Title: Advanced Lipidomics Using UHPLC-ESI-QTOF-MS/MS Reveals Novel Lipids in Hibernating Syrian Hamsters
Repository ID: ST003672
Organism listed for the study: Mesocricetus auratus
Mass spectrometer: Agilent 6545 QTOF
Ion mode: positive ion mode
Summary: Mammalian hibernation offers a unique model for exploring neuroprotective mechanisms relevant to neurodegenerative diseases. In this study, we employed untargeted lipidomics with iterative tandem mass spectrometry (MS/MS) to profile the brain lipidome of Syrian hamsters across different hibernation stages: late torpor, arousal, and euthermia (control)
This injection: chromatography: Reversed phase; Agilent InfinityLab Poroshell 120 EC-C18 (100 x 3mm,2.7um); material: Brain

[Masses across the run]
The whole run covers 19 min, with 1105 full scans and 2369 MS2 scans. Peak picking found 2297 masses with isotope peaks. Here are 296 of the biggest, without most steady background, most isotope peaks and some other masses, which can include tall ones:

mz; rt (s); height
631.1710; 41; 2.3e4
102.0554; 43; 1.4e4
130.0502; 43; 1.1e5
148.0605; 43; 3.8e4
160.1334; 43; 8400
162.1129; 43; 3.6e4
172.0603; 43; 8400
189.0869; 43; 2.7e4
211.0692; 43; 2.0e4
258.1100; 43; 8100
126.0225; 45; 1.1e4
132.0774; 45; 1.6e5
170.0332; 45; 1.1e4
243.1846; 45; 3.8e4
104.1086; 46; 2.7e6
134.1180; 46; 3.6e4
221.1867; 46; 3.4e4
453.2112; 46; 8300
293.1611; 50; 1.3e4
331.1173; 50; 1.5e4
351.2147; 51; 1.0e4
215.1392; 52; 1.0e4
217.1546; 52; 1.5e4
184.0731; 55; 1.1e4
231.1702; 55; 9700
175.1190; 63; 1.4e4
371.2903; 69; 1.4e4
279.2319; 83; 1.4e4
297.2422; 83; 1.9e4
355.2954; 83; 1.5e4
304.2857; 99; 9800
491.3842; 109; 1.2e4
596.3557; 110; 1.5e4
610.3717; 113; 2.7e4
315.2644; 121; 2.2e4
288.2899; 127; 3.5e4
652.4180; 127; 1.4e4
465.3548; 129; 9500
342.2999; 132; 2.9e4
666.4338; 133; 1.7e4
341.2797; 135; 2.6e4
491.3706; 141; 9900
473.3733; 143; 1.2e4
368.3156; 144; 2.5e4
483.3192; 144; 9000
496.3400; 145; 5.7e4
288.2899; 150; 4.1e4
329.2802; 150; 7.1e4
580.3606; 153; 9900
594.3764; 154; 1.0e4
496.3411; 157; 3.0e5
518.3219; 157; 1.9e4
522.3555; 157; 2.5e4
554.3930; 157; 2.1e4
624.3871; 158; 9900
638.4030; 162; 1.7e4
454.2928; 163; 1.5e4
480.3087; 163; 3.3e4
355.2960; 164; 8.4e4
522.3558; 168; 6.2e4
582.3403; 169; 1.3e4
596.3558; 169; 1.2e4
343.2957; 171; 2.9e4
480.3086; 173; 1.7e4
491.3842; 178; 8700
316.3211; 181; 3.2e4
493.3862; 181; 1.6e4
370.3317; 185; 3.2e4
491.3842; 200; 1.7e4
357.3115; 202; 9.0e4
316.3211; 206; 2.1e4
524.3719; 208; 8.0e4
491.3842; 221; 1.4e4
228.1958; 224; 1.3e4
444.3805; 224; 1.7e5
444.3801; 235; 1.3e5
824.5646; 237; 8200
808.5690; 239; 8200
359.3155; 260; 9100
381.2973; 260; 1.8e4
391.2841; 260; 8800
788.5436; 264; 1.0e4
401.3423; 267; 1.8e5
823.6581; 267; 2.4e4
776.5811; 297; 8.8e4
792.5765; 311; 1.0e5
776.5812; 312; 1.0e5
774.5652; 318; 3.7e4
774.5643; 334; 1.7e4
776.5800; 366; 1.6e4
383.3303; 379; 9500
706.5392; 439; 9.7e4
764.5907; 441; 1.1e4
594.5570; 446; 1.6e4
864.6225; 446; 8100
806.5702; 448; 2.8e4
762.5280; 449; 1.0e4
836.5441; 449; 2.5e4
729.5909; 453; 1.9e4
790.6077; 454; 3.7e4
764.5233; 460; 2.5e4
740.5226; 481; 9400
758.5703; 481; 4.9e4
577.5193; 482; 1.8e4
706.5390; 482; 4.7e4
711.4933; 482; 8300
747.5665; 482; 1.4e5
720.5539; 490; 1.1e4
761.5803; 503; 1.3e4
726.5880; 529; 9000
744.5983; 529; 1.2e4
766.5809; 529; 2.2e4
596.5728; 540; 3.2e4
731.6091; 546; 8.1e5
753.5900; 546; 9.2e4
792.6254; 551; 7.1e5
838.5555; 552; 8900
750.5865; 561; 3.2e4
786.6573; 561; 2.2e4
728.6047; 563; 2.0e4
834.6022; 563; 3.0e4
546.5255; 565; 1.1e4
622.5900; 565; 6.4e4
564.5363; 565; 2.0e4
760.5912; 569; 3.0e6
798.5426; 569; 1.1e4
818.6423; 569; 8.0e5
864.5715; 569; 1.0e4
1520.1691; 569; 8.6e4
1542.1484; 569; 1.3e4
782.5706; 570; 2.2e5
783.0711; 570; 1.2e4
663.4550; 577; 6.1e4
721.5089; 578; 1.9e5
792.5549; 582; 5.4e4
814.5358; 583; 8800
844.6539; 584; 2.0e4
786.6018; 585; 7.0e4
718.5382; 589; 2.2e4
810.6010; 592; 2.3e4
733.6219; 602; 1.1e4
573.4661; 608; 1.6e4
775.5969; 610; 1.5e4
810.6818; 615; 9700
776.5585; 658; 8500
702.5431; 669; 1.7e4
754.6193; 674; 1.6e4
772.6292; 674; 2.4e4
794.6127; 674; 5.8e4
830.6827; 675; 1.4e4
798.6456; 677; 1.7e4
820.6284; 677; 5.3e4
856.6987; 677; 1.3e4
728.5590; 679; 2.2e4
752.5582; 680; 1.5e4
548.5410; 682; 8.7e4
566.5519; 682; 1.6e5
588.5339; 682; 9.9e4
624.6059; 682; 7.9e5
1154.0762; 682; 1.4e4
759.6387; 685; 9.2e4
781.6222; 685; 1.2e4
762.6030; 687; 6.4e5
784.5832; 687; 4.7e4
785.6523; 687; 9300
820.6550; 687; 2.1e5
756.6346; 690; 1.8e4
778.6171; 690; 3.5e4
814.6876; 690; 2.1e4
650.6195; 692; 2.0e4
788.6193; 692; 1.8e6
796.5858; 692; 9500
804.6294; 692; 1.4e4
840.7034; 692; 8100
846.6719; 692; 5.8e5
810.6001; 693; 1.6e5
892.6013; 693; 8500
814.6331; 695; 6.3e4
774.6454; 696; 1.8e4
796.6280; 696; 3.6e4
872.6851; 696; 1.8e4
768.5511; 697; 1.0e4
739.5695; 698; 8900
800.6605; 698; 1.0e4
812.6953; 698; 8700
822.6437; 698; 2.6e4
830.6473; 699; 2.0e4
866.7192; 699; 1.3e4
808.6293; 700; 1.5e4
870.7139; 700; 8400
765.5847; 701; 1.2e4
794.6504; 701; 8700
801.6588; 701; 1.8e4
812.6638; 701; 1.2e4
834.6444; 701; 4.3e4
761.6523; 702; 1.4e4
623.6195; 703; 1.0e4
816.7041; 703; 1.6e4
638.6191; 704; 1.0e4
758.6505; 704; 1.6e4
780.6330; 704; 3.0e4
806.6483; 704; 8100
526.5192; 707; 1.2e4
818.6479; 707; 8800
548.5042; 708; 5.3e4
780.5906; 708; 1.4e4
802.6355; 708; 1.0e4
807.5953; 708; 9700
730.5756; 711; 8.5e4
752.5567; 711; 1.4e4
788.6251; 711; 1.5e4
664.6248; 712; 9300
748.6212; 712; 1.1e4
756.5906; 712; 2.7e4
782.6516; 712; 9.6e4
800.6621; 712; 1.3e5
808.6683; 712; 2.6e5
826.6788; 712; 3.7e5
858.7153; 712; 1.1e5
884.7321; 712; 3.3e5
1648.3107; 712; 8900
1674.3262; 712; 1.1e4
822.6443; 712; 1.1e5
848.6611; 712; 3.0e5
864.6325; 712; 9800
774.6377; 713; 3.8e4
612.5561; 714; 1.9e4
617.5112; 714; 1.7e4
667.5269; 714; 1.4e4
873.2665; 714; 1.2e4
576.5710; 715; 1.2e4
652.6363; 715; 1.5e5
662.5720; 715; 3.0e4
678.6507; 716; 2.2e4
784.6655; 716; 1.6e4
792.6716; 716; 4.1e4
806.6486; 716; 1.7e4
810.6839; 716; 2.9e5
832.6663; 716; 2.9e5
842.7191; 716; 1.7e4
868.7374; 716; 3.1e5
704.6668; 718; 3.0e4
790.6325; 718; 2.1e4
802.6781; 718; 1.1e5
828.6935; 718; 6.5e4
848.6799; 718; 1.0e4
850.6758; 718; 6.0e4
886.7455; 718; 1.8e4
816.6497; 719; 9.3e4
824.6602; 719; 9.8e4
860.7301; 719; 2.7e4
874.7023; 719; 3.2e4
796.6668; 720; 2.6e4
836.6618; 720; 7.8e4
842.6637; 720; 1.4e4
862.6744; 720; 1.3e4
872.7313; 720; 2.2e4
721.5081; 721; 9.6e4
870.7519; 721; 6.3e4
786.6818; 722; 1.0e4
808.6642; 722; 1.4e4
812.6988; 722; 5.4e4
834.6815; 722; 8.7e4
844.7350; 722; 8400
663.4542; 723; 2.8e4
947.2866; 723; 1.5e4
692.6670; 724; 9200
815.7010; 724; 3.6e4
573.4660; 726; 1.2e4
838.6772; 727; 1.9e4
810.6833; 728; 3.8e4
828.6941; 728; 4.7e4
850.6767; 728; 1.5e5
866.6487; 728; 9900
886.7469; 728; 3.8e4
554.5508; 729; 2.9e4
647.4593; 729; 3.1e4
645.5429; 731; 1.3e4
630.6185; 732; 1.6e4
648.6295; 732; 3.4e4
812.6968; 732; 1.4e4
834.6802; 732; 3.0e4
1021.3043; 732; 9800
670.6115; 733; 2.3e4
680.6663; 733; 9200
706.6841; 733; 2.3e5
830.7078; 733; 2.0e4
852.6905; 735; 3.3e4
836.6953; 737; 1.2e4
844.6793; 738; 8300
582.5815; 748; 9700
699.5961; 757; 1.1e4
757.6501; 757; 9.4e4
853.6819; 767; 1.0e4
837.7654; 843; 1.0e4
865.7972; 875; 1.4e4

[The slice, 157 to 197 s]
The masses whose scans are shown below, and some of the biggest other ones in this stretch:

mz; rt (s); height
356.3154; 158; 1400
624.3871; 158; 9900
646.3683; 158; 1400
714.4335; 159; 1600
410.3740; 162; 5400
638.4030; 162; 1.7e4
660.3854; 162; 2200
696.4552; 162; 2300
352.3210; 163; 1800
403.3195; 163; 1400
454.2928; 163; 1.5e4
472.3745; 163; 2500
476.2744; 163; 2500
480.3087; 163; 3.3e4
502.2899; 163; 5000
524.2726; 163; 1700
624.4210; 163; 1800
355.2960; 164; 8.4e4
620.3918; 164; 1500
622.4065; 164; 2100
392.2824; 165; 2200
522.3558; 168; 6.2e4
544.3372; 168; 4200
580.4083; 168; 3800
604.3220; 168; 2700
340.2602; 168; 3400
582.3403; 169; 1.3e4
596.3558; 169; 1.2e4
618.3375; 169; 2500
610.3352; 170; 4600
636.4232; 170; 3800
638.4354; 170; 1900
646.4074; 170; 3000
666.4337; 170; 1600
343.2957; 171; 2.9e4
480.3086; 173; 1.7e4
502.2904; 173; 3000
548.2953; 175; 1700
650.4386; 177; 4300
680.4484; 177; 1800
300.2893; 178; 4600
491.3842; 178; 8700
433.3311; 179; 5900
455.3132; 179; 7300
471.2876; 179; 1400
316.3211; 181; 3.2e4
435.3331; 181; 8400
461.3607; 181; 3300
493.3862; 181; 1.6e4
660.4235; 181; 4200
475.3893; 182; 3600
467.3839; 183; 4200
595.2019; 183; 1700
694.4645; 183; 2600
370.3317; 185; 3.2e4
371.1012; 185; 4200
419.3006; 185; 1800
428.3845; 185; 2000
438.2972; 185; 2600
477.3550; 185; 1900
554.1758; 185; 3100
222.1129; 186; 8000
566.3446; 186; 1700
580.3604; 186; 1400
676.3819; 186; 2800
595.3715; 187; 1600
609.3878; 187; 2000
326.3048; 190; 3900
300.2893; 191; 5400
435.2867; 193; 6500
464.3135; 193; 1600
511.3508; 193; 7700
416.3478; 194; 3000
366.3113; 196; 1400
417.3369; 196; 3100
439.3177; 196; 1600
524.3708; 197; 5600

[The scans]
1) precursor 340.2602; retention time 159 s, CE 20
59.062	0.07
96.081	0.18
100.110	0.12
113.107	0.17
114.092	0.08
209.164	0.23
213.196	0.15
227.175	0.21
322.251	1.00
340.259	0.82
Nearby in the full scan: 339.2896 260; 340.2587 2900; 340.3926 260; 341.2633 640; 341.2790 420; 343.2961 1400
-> The ion is C18H34N3O3+. A better scan would help confirm this.

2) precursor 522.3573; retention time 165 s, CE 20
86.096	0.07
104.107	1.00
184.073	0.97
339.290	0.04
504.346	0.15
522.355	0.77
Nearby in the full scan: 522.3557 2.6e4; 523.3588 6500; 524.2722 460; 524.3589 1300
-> LPC 18:1, C26H52NO7P, [M+H]+; lysophosphatidylcholine by its class-specific fragments.
Peaks: 86.096: C5H12N+; 104.107: C5H14NO+; 184.073: C5H15NO4P+; 339.290: C21H39O3+ (loss of C5H14NO4P); 504.346: C26H51NO6P+ (loss of H2O); 522.355: C26H53NO7P+ precursor

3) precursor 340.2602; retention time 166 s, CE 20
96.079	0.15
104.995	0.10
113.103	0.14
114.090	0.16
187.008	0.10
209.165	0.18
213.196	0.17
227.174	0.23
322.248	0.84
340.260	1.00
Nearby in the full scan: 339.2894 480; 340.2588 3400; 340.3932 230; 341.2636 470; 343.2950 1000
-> Likely O=C1CCCCCNC(=O)CCCCCNC(=O)CCCCCN1 (C18H33N3O3, [M+H]+). A better scan would help confirm this. (p = 0.71).
Structure candidates for C18H33N3O3 [M+H]+, most likely first: 71% O=C1CCCCCNC(=O)CCCCCNC(=O)CCCCCN1; 29% something else
Peaks: 209.165: C12H21N2O+ (loss of C6H13NO2); 213.196: C12H25N2O+ (loss of C6H9NO2); 322.248: C18H32N3O2+ (loss of H2O); 340.260: C18H34N3O3+ precursor

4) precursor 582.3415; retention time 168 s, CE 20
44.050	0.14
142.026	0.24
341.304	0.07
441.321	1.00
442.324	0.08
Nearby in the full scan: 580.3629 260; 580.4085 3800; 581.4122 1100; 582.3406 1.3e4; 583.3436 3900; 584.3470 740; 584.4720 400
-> Tentatively the lipid PE 22:1;O2 (C27H52NO10P, [M+H]+). (p = 0.80).
Peaks: 44.050: C2H6N+; 142.026: C2H9NO4P+; 341.304: C21H41O3+; 441.321: C25H45O6+ (loss of C2H8NO4P)

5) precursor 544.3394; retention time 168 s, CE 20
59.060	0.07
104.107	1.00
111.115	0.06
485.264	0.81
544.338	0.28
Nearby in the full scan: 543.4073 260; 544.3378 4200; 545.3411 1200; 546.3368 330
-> Appears at about the same time as scan 2, and together they fit one molecule, C26H52NO7P, as [M+H]+ there and [M+Na]+ here. That would make the ion C26H52NNaO7P+.
Peaks: 104.107: C5H14NO+; 485.264: C23H43NaO7P+ (loss of C3H9N); 544.338: C26H52NNaO7P+ precursor

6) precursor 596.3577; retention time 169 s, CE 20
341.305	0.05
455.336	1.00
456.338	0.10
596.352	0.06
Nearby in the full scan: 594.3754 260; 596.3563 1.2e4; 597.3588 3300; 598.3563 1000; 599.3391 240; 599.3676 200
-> The ion is C28H55NO10P+. (p = 0.98). Class: Glycerophospholipids.
Peaks: 341.305: C21H41O3+; 455.336: C26H47O6+ (loss of C2H8NO4P); 596.352: C28H55NO10P+ precursor

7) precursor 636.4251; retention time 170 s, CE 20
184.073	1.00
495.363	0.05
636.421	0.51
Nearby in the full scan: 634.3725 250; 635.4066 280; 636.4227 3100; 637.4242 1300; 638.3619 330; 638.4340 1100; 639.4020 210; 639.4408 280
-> Ion formula probably C32H63NO9P+. (p = 0.65). Class: Glycerophospholipids.
Structure candidates for C32H63NO9P [M]+, most likely first: 17% CCCCCCCCCCCCCCCC(=O)OCCC(COP(=O)(O)OCC[N+](C)(C)C)OC(=O)CCCCCC=O; 4% CCCCCC=CCC=CCCCCCCCCCC(=O)OCC(COP(=O)(O)OCC[N+](C)(C)C)OCOCCOC; 79% something else
Peaks: 184.073: C5H15NO4P+; 636.421: C32H63NO9P+ precursor

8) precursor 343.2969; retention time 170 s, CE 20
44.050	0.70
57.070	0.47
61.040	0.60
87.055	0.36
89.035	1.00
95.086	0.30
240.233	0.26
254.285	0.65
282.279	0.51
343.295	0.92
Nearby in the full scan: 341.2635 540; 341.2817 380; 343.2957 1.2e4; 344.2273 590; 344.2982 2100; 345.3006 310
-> The ion is C19H39N2O3+. (p = 0.93).
Peaks: 44.050: C2H6N+; 57.070: C4H9+; 87.055: C3H7N2O+; 89.035: C2H5N2O2+; 95.086: C7H11+; 282.279: C18H36NO+ (loss of CH3NO2); 343.295: C19H39N2O3+ precursor

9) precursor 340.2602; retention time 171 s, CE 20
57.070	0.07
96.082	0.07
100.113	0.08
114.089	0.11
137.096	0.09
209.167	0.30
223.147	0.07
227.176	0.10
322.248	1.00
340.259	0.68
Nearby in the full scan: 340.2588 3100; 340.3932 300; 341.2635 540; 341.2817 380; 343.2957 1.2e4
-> Tentatively O=C1CCCCCNC(=O)CCCCCNC(=O)CCCCCN1 or a related isomer (C18H33N3O3, [M+H]+). (p = 0.50).
Structure candidates for C18H33N3O3 [M+H]+, most likely first: 42% O=C1CCCCCNC(=O)CCCCCNC(=O)CCCCCN1; 58% something else
Peaks: 57.070: C4H9+; 96.082: C6H10N+; 137.096: C9H13O+; 322.248: C18H32N3O2+ (loss of H2O); 340.259: C18H34N3O3+ precursor

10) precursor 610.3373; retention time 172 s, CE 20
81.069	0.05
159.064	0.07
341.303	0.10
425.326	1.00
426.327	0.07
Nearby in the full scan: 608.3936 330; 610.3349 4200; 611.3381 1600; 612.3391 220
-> The ion is C28H53NO11P+. (p = 0.97). Class: Glycerophospholipids.
Peaks: 81.069: C6H9+; 425.326: C25H45O5+ (loss of C3H8NO6P)

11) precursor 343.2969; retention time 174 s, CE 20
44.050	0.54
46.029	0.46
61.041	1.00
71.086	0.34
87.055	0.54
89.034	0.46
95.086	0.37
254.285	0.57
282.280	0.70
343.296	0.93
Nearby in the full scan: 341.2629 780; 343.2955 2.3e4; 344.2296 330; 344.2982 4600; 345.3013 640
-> The ion is C19H39N2O3+. (p = 0.93).
Peaks: 44.050: C2H6N+; 46.029: CH4NO+; 71.086: C5H11+; 87.055: C3H7N2O+; 89.034: C2H5N2O2+; 95.086: C7H11+; 254.285: C17H36N+ (loss of C2H3NO3); 343.296: C19H39N2O3+ precursor

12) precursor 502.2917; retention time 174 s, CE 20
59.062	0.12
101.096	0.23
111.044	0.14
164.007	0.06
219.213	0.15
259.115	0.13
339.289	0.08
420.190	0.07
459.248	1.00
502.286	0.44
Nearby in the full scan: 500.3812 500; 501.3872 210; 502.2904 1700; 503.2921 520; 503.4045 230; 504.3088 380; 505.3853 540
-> Ion C23H46NNaO7P+, likely [M+Na]+ of C23H46NO7P; structure open. (p = 0.96). Class: Glycerophospholipids.
Peaks: 101.096: C6H13O+; 111.044: C6H7O2+; 164.007: C2H8NNaO4P+; 339.289: C21H39O3+ (loss of C2H7NNaO4P); 459.248: C21H41NaO7P+ (loss of C2H5N); 502.286: C23H46NNaO7P+ precursor

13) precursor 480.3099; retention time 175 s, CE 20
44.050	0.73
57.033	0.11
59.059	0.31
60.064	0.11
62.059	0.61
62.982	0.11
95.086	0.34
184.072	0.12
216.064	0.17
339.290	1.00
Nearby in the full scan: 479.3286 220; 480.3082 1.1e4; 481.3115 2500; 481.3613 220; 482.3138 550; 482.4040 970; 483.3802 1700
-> Comes out with scan 12, and the two masses fit one molecule, C23H46NO7P, as [M+Na]+ there and [M+H]+ here. That would make the ion C23H47NO7P+.
Peaks: 44.050: C2H6N+; 57.033: C3H5O+; 62.059: C2H8NO+; 95.086: C7H11+; 216.064: C5H15NO6P+

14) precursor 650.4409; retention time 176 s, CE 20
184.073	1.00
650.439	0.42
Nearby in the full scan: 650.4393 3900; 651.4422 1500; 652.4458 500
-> Likely the lipid PC 25:1;O (C33H64NO9P, [M+H]+). A better scan would help confirm this. (p = 0.73).
Peaks: 184.073: C5H15NO4P+; 650.439: C33H65NO9P+ precursor

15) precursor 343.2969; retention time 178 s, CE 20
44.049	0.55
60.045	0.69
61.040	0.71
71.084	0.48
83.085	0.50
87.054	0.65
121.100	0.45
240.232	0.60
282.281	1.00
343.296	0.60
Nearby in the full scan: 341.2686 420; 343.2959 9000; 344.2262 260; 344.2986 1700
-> By mass alone: 60.045 C2H6NO+, 44.049 C2H6N+. Formula: undetermined. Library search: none.

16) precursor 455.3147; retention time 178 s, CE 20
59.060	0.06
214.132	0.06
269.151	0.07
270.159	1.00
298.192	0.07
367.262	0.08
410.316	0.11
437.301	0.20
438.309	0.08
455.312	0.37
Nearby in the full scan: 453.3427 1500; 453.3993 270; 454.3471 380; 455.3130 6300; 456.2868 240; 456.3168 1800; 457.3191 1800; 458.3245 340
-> The ion is C27H44NaO4+. Another ion of the same compound would help confirm this. (p = 0.94).
Peaks: 269.151: C16H22NaO2+ (loss of C11H22O2); 270.159: C16H23NaO2+•; 367.262: C25H35O2+; 410.316: C26H43NaO2+•; 437.301: C27H42NaO3+ (loss of H2O); 455.312: C27H44NaO4+ precursor

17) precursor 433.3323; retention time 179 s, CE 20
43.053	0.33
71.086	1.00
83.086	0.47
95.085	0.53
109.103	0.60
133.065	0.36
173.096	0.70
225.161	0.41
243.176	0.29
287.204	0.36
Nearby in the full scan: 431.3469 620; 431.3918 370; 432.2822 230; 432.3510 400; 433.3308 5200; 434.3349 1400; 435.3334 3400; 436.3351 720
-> Elutes with scan 16, and together they fit one molecule, C27H44O4, as [M+Na]+ there and [M+H]+ here. So this ion is probably C27H45O4+.

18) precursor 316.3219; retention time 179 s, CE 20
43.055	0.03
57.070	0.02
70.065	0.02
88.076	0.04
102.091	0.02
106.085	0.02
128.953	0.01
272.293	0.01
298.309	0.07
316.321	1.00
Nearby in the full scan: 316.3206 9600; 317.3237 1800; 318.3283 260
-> The ion is C19H42NO2+. (p = 0.99).
Peaks: 43.055: C3H7+; 57.070: C4H9+; 298.309: C19H40NO+ (loss of H2O); 316.321: C19H42NO2+ precursor

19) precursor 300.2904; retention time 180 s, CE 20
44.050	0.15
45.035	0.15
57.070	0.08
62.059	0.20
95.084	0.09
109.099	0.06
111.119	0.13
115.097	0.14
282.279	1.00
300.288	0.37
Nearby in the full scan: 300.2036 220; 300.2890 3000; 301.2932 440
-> The ion is C18H38NO2+. (p = 0.99).
Peaks: 44.050: C2H6N+; 57.070: C4H9+; 62.059: C2H8NO+; 282.279: C18H36NO+ (loss of H2O); 300.288: C18H38NO2+ precursor

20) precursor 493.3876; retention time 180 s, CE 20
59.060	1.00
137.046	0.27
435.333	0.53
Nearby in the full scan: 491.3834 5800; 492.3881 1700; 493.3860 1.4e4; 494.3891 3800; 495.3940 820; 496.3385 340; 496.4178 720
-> By mass alone: 137.046 C5H5N4O+, 59.060 C2H7N2+. Tentative formulas, best first: C26H49N6O3+, score 0.39; C24H54N4O4P+, score 0.30. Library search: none.

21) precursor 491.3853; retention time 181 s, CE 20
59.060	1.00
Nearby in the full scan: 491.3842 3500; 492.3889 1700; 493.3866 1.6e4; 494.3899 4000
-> By mass alone: 59.060 C2H7N2+. Tentative formulas, best first: C29H51N2O4+, score 0.49. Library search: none.

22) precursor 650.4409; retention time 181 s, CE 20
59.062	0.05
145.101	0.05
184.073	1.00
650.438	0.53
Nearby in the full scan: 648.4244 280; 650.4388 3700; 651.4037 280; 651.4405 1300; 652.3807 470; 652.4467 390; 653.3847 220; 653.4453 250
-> Likely the lipid PC 25:1;O (C33H64NO9P, [M+H]+). (p = 0.71).
Peaks: 145.101: C11H13+; 184.073: C5H15NO4P+; 650.438: C33H65NO9P+ precursor

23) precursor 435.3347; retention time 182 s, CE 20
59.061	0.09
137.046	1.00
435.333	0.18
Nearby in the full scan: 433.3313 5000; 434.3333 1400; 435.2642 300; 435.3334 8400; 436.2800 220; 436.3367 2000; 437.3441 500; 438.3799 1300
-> By mass alone: 137.046 C5H5N4O+, 59.061 C2H7N2+. Formula: undetermined. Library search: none.

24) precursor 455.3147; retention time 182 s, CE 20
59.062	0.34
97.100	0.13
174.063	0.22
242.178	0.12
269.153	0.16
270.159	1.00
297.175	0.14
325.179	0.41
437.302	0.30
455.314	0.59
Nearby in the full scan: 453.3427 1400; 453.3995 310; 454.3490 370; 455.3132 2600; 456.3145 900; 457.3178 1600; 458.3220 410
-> Ion formula probably C27H44NaO4+. Another ion of the same compound would help confirm this.

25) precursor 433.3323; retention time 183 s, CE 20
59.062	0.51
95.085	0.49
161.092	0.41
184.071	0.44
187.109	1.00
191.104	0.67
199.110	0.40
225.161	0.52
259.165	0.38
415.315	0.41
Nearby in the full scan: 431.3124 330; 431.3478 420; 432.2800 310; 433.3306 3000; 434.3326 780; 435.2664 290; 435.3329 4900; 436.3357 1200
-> Elutes with scan 16, and together they fit one molecule, C27H44O4, as [M+Na]+ there and [M+H]+ here. Without that clue: By mass alone: 161.092 C6H13N2O3+, 95.085 C7H11+. Formula: undetermined. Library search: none.

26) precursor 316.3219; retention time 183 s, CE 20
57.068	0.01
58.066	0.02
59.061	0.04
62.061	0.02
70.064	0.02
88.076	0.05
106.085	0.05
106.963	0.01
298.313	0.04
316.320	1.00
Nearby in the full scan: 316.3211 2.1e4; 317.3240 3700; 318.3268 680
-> Ion C19H42NO2+, likely [M+H]+ of C19H41NO2; structure open.

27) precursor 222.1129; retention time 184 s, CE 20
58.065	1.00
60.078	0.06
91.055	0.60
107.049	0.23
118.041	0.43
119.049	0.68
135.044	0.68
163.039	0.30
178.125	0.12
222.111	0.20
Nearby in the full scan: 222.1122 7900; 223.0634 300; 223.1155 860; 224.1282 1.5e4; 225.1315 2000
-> The ion is C12H16NO3+. (p = 1.00).
Peaks: 58.065: C3H8N+ (loss of C9H8O3); 91.055: C7H7+ (loss of C5H9NO3); 107.049: C7H7O+ (loss of C5H9NO2); 118.041: C8H6O+•; 119.049: C8H7O+ (loss of C4H9NO2); 135.044: C8H7O2+ (loss of C4H9NO); 163.039: C9H7O3+ (loss of C3H9N); 222.111: C12H16NO3+ precursor

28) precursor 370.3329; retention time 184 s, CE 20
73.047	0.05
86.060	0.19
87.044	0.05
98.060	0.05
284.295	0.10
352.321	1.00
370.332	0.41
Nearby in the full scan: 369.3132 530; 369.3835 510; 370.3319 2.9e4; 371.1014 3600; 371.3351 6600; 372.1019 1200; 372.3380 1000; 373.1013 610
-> The ion is C22H44NO3+. (p = 1.00).
Peaks: 86.060: C4H8NO+; 87.044: C4H7O2+; 98.060: C5H8NO+; 284.295: C18H38NO+ (loss of C4H6O2); 352.321: C22H42NO2+ (loss of H2O); 370.332: C22H44NO3+ precursor

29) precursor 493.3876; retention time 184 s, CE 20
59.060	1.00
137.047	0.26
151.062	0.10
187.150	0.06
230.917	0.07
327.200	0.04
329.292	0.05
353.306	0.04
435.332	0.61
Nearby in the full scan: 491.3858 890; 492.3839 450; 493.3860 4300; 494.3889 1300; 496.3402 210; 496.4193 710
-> By mass alone: 59.060 C2H7N2+. Tentative formulas, best first: C26H49N6O3+, score 0.36. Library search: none.

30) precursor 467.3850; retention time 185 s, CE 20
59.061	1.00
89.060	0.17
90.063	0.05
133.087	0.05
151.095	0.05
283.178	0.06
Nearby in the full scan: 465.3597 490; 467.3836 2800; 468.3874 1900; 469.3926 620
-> By mass alone: 89.060 C4H9O2+, 59.061 C2H7N2+. Possible markers: 89.060 (polyethylene glycol unit). Formula: undetermined. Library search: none.

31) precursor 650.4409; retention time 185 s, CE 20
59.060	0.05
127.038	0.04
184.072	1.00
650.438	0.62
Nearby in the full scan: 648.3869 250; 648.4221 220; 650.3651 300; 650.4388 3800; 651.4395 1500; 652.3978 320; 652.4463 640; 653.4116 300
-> Ion formula probably C33H65NO9P+. A better scan would help confirm this.

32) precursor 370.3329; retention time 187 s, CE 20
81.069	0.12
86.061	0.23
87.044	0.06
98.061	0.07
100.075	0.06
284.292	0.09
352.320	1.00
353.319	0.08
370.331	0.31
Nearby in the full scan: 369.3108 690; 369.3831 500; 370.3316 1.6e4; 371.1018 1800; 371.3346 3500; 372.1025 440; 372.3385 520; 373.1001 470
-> Neutral losses: H2O to 352.320. Tentative formulas, best first: C22H44NO3+, score 0.92. The first would be C22H43NO3 as [M+H]+. Under C22H44NO3+: fragment formulas: 352.320 C22H42NO2+, 100.075 C5H10NO+, 87.044 C4H7O2+, 81.069 C6H9+. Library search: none.

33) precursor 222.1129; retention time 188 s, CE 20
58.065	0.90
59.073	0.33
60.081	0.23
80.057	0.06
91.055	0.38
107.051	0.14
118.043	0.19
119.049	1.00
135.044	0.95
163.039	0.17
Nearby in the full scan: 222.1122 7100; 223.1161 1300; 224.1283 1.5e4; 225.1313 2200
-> The ion is C12H16NO3+. (p = 1.00).
Peaks: 58.065: C3H8N+ (loss of C9H8O3); 60.081: C3H10N+ (loss of C9H6O3); 91.055: C7H7+ (loss of C5H9NO3); 119.049: C8H7O+ (loss of C4H9NO2); 135.044: C8H7O2+ (loss of C4H9NO); 163.039: C9H7O3+ (loss of C3H9N)

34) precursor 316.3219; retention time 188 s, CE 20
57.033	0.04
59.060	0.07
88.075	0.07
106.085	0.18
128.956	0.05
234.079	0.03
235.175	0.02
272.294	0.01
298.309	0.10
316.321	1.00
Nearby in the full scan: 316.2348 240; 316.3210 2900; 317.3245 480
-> The ion is C19H42NO2+. A better scan would help confirm this.

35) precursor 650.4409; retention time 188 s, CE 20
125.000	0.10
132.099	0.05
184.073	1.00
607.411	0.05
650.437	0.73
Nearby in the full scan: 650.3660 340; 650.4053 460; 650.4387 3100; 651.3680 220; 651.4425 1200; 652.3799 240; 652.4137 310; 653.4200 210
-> Likely the lipid PC 25:1;O (C33H64NO9P, [M+H]+). (p = 0.79).
Peaks: 125.000: C2H6O4P+; 184.073: C5H15NO4P+; 650.437: C33H65NO9P+ precursor

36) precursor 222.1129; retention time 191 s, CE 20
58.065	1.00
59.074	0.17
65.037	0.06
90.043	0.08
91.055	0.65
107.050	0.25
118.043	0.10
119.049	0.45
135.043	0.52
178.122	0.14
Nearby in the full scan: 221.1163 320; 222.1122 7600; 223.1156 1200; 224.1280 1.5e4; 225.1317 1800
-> The ion is C12H16NO3+. (p = 1.00).
Peaks: 58.065: C3H8N+ (loss of C9H8O3); 107.050: C7H7O+ (loss of C5H9NO2); 119.049: C8H7O+ (loss of C4H9NO2); 135.043: C8H7O2+ (loss of C4H9NO); 178.122: C11H16NO+ (loss of CO2)

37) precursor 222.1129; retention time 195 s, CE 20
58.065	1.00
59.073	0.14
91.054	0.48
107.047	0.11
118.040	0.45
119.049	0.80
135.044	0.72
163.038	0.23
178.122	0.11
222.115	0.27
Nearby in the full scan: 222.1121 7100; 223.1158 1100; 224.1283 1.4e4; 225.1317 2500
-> The ion is C12H16NO3+. (p = 1.00).
Peaks: 58.065: C3H8N+ (loss of C9H8O3); 91.054: C7H7+ (loss of C5H9NO3); 119.049: C8H7O+ (loss of C4H9NO2); 135.044: C8H7O2+ (loss of C4H9NO); 163.038: C9H7O3+ (loss of C3H9N); 178.122: C11H16NO+ (loss of CO2)

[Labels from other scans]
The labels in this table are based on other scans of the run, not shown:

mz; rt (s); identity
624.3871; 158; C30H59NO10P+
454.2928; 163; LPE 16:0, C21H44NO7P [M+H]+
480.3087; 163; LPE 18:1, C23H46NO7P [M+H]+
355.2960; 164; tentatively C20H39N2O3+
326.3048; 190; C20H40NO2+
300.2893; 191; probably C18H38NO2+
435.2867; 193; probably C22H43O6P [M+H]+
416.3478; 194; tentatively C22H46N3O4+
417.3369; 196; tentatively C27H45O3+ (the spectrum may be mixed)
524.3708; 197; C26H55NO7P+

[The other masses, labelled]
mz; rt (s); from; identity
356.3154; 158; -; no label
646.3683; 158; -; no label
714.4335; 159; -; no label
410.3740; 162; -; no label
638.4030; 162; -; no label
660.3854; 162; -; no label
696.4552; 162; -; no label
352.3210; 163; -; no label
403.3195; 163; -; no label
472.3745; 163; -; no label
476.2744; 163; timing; probably [M+Na]+ of the molecule that gives 454.2928 (LPE 16:0)
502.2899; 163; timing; probably [M+Na]+ of the molecule that gives 480.3087 (LPE 18:1)
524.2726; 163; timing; probably [M+2Na-H]+ of the molecule that gives 480.3087 (LPE 18:1)
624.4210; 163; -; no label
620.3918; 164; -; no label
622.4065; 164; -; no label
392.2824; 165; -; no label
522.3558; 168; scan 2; LPC 18:1, C26H52NO7P [M+H]+
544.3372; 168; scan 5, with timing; probably [M+Na]+ of the molecule that gives 522.3558 (LPC 18:1)
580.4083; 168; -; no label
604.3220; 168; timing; probably [M+Na]+ of the molecule that gives 582.3403 (tentatively PE 22:1;O2)
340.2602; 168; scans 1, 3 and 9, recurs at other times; likely O=C1CCCCCNC(=O)CCCCCNC(=O)CCCCCN1, C18H33N3O3 [M+H]+, usually a lab contaminant (perhaps background, or a peak's tail)
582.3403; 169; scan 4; tentatively PE 22:1;O2, C27H52NO10P [M+H]+
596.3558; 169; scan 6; C28H55NO10P+
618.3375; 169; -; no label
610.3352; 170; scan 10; C28H53NO11P+
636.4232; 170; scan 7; tentatively C32H63NO9P+
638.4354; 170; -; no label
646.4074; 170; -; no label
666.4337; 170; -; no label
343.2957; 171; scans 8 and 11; C19H39N2O3+
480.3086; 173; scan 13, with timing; probably [M+H]+ of the molecule that gives 502.2904 (C23H46NO7P)
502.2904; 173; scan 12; probably C23H46NO7P [M+Na]+
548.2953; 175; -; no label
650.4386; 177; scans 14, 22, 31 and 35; likely PC 25:1;O, C33H64NO9P [M+H]+
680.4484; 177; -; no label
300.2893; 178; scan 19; C18H38NO2+
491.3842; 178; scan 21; no label
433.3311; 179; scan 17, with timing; probably [M+H]+ of the molecule that gives 455.3132 (C27H44O4)
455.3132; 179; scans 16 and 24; probably C27H44NaO4+, which with 433.3311 and 471.2876 fits [M+Na]+ of C27H44O4
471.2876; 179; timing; probably [M+K]+ of the molecule that gives 455.3132 (C27H44O4)
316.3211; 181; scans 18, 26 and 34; probably C19H41NO2 [M+H]+
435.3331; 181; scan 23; no label
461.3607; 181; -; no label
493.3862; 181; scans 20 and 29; no label
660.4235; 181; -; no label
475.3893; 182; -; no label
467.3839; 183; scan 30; no label
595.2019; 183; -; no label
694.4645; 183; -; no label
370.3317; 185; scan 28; C22H44NO3+
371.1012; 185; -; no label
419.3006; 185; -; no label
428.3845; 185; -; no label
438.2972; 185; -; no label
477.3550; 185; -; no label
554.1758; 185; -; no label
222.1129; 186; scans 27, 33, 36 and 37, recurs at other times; C12H16NO3+ (perhaps background, or a peak's tail)
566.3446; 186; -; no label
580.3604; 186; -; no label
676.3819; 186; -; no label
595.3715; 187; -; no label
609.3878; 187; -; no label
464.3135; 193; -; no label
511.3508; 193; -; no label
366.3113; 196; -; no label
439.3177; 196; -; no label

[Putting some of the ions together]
- At 163 s, 3 masses probably come from one molecule, LPE 18:1 (C23H46NO7P): 480.3087 [M+H]+, 502.2899 [M+Na]+ and 524.2726 [M+2Na-H]+.
- At 163 s, 2 masses probably come from one molecule, LPE 16:0 (C21H44NO7P): 454.2928 [M+H]+ and 476.2744 [M+Na]+.
- At 168 s, 2 masses probably come from one molecule, LPC 18:1 (C26H52NO7P): 522.3558 [M+H]+ and 544.3372 [M+Na]+.
- At 169 s, 2 masses probably come from one molecule, tentatively PE 22:1;O2 (C27H52NO10P): 582.3403 [M+H]+ and 604.3220 [M+Na]+.
- At 173 s, 2 masses probably come from one molecule, C23H46NO7P: 502.2904 [M+Na]+ and 480.3086 [M+H]+.
- At 179 s, 3 masses probably come from one molecule, C27H44O4: 455.3132 [M+Na]+, 433.3311 [M+H]+ and 471.2876 [M+K]+.